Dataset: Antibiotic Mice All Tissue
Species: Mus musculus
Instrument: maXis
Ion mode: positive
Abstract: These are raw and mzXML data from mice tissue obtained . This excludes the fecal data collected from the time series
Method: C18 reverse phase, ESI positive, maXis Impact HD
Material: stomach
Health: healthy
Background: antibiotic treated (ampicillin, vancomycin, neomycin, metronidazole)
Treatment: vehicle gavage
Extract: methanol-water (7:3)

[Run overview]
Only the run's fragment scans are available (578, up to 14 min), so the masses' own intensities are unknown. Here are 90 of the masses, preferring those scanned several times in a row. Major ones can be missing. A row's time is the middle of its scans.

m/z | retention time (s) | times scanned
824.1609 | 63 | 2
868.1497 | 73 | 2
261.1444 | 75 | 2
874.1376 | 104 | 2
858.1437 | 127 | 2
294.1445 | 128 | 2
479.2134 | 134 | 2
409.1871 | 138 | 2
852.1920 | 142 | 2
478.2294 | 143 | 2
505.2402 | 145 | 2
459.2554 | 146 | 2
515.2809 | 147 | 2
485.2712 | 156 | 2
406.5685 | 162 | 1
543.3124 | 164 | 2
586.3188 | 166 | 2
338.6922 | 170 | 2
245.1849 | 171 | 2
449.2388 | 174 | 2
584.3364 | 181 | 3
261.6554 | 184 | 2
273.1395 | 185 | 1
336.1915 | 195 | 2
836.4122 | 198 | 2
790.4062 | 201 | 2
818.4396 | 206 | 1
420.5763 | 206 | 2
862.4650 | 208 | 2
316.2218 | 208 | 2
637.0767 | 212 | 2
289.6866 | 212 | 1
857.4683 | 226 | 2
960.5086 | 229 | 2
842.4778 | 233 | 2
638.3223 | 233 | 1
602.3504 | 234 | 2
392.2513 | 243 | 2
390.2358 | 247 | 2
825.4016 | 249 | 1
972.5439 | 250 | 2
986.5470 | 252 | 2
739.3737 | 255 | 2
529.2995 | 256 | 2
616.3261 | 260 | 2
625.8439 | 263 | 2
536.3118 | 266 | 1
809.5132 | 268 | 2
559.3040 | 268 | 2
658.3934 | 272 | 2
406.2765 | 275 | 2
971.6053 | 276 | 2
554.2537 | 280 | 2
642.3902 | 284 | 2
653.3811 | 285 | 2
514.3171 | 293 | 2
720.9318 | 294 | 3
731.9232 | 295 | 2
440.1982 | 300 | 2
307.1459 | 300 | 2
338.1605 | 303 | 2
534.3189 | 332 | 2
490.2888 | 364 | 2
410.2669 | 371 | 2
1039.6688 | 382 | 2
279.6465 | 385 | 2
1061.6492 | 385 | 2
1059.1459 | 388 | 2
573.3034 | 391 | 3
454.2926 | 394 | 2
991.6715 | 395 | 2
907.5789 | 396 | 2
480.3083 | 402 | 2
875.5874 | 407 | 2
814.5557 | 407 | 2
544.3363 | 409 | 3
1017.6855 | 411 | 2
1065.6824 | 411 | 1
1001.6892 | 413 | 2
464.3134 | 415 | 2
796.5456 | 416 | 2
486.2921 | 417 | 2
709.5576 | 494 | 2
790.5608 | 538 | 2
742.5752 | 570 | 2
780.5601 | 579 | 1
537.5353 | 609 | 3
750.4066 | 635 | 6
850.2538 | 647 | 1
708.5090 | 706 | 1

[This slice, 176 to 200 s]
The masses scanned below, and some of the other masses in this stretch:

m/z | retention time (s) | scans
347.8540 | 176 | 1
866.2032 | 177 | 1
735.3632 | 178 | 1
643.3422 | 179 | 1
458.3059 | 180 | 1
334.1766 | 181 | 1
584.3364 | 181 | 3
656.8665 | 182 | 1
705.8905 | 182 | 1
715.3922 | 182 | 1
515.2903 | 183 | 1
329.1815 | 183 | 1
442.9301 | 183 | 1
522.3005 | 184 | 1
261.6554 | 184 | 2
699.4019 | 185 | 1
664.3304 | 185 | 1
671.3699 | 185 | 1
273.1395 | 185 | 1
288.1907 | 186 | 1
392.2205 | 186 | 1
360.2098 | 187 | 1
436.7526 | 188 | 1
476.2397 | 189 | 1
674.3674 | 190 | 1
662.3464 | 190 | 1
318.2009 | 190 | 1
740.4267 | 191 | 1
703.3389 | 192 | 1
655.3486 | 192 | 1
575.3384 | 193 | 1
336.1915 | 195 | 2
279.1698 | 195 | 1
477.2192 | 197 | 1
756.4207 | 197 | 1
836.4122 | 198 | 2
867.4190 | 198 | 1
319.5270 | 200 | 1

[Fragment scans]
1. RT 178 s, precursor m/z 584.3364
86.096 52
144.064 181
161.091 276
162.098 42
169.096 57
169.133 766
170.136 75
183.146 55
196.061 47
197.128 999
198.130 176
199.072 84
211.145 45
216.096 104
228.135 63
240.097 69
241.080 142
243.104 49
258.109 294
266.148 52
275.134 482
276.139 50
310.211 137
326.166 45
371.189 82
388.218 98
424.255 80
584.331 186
Likely formula C26H45N7O8 ([M+H]+, ion C26H46N7O8+). Class: Polypeptides. A better scan would help confirm this.

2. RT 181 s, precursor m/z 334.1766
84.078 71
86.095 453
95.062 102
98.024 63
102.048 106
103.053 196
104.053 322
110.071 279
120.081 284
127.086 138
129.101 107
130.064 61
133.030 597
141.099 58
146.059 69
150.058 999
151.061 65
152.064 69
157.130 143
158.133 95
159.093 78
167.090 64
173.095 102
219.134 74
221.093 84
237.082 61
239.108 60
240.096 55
By mass alone: 120.081 C8H10N+, 98.024 C4H4NO2+, 86.095 C5H12N+. Possible markers: 120.081 (phenylalanine immonium), 86.095 (leucine or isoleucine immonium).

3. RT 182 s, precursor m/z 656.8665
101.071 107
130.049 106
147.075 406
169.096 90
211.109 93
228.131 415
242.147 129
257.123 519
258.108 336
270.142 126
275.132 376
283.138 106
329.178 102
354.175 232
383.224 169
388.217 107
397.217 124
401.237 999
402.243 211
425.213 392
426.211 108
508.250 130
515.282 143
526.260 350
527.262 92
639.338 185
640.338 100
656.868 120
By mass alone: 147.075 C5H11N2O3+, 101.071 C4H9N2O+.

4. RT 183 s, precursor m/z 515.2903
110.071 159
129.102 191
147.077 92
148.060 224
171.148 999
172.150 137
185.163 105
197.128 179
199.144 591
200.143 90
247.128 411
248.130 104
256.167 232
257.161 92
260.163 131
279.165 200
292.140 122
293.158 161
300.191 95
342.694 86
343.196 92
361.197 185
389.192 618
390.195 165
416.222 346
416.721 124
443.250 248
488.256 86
No annotation.

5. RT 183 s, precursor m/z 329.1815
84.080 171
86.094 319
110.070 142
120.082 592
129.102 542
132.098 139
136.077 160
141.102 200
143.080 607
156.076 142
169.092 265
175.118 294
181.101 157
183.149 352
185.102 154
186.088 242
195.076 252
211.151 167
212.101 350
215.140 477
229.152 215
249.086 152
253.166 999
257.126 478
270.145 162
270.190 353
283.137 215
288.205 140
Assigned ions: 253.166 C12H21N4O2+, 143.080 C6H11N2O2+, 129.102 C6H13N2O+. Ion formula probably C14H25N4O5+.

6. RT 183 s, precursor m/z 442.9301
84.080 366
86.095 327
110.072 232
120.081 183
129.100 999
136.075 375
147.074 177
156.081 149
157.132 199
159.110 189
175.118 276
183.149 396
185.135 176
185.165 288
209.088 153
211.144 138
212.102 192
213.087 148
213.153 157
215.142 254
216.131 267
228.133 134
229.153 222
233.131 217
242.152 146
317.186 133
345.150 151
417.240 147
By mass alone: 156.081 C11H10N+, 120.081 C8H10N+, 86.095 C5H12N+, 84.080 C5H10N+. Possible markers: 120.081 (phenylalanine immonium), 86.095 (leucine or isoleucine immonium), 84.080 (lysine or pipecolate immonium).

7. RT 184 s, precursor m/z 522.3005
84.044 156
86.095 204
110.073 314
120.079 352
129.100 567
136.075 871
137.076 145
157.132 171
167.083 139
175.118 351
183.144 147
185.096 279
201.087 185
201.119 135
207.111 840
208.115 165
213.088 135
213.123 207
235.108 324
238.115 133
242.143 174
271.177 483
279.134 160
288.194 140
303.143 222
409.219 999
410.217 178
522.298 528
By mass alone: 86.095 C5H12N+, 84.044 C4H6NO+. Possible markers: 86.095 (leucine or isoleucine immonium), 84.044 (glutamate or glutamine fragment).

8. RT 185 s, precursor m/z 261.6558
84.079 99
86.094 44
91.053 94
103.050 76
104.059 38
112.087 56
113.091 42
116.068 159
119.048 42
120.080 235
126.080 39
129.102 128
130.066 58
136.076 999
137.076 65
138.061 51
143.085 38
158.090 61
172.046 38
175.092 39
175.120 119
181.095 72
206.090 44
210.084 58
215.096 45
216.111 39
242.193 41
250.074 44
Unknown.

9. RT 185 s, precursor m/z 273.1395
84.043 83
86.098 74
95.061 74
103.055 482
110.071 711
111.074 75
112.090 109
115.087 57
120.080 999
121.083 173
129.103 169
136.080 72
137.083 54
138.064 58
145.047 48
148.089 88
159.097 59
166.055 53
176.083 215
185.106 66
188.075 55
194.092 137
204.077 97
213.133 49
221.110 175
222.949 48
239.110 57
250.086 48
By mass alone: 129.103 C6H13N2O+, 120.080 C8H10N+, 115.087 C5H11N2O+, 103.055 C8H7+, 95.061 C5H7N2+. Possible markers: 120.080 (phenylalanine immonium).

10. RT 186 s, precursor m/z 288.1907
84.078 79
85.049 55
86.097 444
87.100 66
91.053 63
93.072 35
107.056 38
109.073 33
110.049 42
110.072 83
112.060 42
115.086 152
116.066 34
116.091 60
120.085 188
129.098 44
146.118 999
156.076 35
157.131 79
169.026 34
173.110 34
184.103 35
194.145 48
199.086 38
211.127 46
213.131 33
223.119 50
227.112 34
Fragments: 146.118 C7H16NO2+, 115.086 C5H11N2O+, 86.097 C5H12N+. Ion formula probably C13H26N3O4+.

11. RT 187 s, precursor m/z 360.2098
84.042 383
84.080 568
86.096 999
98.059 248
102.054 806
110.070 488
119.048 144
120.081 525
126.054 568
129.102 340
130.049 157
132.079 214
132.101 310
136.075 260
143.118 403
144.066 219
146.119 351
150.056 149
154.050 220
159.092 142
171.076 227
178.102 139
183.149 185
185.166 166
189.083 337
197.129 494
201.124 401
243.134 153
Ion formula probably C16H30N3O6+. A better scan would help confirm this.

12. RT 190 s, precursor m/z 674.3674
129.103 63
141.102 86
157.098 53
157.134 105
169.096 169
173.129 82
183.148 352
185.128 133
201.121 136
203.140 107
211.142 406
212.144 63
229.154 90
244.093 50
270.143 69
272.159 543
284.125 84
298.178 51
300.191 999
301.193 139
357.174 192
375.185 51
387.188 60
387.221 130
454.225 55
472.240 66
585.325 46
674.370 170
By mass alone: 157.134 C8H17N2O+, 129.103 C6H13N2O+.

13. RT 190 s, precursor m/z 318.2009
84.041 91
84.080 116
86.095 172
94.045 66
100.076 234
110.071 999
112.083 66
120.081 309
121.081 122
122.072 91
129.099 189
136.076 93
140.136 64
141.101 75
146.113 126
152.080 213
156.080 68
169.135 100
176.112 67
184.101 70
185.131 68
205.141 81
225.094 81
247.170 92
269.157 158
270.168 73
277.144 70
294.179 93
By mass alone: 156.080 C11H10N+, 120.081 C8H10N+, 100.076 C5H10NO+, 86.095 C5H12N+, 84.080 C5H10N+. Possible markers: 120.081 (phenylalanine immonium), 86.095 (leucine or isoleucine immonium).

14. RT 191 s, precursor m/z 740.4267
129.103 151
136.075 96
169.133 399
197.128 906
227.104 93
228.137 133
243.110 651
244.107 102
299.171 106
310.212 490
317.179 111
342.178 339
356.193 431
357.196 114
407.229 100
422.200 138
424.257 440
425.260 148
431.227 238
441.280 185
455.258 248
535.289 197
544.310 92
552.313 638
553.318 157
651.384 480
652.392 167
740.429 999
By mass alone: 129.103 C6H13N2O+.

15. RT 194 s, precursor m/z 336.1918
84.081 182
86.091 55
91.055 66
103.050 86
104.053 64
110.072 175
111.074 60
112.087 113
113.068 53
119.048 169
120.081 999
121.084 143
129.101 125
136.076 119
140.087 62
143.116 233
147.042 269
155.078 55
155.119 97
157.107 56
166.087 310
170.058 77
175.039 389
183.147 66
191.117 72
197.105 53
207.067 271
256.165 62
Ion formula probably C17H26N3O4+. A better scan would help confirm this.
Candidates for C17H25N3O4 [M+H]+, with the chance of each: Gly-Leu-Phe, CC(C)CC(NC(=O)CN)C(=O)NC(Cc1ccccc1)C(=O)O 20%; Leu-Gly-Phe, CC(C)CC(N)C(=O)NCC(=O)NC(Cc1ccccc1)C(=O)O 4%; something else 76%

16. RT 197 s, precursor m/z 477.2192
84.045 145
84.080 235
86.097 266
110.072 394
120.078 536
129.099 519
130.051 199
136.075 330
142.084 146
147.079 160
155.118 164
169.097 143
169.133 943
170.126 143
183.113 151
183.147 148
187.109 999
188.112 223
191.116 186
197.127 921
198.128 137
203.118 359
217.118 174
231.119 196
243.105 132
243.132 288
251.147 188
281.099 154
By mass alone: 86.097 C5H12N+, 84.080 C5H10N+, 84.045 C4H6NO+. Possible markers: 86.097 (leucine or isoleucine immonium), 84.080 (lysine or pipecolate immonium).

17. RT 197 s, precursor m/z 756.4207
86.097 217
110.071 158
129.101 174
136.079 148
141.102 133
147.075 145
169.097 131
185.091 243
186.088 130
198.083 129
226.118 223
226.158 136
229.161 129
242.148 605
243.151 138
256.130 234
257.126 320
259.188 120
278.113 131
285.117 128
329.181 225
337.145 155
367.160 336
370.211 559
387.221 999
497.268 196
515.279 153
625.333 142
By mass alone: 147.075 C5H11N2O3+, 86.097 C5H12N+. Possible markers: 86.097 (leucine or isoleucine immonium).

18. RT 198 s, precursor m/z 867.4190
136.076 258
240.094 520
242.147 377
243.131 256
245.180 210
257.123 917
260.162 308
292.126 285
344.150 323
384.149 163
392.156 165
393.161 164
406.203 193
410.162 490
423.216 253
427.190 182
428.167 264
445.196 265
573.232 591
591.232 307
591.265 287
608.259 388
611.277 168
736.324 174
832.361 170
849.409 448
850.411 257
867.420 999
Precursor loses H2O to 849.409. By mass alone: 136.076 C8H10NO+. Possible markers: 136.076 (tyrosine immonium).

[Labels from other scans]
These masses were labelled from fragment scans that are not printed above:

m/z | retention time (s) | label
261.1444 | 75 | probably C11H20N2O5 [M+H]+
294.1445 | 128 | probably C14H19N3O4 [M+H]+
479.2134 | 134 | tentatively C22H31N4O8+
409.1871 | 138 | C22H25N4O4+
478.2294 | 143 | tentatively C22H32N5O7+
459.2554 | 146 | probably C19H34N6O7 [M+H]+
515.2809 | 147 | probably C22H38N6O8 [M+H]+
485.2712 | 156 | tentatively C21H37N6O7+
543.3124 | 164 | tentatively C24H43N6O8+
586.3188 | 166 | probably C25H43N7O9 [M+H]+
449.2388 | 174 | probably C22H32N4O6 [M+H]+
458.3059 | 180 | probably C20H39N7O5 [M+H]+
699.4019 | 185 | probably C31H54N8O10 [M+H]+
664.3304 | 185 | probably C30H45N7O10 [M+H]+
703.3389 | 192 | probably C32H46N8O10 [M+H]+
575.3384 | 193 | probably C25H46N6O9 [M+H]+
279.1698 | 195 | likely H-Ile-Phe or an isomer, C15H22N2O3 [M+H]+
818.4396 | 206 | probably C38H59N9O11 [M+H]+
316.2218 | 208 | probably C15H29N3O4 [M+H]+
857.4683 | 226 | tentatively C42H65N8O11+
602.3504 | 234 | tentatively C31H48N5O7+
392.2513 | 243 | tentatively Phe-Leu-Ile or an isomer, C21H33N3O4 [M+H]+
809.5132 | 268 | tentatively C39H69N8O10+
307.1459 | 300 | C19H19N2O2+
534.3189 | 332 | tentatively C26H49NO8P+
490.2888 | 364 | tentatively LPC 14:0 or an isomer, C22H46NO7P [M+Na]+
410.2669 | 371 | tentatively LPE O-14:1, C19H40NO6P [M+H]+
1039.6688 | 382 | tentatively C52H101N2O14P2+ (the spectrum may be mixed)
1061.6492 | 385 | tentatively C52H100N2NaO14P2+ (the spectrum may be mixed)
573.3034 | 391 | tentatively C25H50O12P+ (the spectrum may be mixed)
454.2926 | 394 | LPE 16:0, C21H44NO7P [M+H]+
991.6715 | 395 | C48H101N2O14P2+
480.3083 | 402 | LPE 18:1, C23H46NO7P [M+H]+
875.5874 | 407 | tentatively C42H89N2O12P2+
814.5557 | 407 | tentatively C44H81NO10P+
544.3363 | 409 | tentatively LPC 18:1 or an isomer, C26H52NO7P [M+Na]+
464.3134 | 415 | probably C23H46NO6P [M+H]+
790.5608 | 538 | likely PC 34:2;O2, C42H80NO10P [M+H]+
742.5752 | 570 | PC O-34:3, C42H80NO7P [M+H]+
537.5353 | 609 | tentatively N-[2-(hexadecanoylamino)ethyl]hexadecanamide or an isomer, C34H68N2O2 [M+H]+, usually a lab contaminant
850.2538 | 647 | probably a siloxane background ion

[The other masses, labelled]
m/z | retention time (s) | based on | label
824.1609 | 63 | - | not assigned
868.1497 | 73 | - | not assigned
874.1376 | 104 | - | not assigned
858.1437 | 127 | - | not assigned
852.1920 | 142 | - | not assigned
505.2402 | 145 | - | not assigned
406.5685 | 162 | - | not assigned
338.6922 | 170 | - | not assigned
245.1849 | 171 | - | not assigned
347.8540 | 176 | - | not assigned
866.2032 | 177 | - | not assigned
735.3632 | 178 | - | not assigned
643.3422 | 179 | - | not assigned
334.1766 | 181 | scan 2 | not assigned
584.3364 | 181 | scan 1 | probably C26H45N7O8 [M+H]+
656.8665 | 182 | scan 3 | not assigned
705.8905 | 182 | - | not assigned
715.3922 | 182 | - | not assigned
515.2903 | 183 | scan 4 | not assigned
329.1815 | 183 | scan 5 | tentatively C14H25N4O5+
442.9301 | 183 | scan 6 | not assigned
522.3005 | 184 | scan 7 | not assigned
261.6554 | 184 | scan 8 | not assigned
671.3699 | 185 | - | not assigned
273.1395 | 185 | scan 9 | not assigned
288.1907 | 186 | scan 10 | tentatively C13H26N3O4+
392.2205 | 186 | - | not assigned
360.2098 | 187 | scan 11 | tentatively C16H30N3O6+
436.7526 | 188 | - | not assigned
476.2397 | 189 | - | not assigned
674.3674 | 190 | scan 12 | not assigned
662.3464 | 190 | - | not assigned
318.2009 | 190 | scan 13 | not assigned
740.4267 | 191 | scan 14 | not assigned
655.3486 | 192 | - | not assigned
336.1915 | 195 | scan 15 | tentatively C17H26N3O4+
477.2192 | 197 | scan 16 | not assigned
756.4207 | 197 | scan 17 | not assigned
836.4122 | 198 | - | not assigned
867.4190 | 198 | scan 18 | not assigned
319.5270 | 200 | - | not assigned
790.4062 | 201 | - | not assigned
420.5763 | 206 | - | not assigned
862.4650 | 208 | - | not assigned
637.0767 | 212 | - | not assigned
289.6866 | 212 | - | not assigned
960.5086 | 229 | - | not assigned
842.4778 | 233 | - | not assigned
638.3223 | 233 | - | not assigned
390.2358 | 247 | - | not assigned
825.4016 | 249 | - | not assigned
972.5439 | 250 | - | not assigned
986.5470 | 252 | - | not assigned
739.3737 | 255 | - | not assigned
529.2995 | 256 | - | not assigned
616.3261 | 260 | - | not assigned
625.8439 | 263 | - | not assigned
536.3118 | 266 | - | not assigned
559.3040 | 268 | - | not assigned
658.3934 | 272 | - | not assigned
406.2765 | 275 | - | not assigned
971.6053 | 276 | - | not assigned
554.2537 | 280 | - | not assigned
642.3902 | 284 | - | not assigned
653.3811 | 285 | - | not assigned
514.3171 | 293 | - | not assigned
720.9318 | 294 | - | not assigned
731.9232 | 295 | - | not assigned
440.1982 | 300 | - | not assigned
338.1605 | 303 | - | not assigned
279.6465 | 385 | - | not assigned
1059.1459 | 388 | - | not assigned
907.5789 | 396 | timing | probably [2M+H]+ of the molecule that gives 454.2926 (LPE 16:0)
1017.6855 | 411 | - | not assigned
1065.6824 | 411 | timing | probably [2M+Na]+ of the molecule that gives 544.3363 (tentatively LPC 18:1 or an isomer)
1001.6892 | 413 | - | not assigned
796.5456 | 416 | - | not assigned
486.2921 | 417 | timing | probably [M+Na]+ of the molecule that gives 464.3134 (C23H46NO6P)
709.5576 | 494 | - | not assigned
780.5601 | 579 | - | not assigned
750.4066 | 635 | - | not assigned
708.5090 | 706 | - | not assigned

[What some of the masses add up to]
- At 394 s, 2 masses probably come from one molecule, LPE 16:0 (C21H44NO7P): 454.2926 [M+H]+ and 907.5789 [2M+H]+.
- At 409 s, 2 masses probably come from one molecule, tentatively LPC 18:1 or an isomer (C26H52NO7P): 544.3363 [M+Na]+ and 1065.6824 [2M+Na]+.
- At 415 s, 2 masses probably come from one molecule, C23H46NO6P: 464.3134 [M+H]+ and 486.2921 [M+Na]+.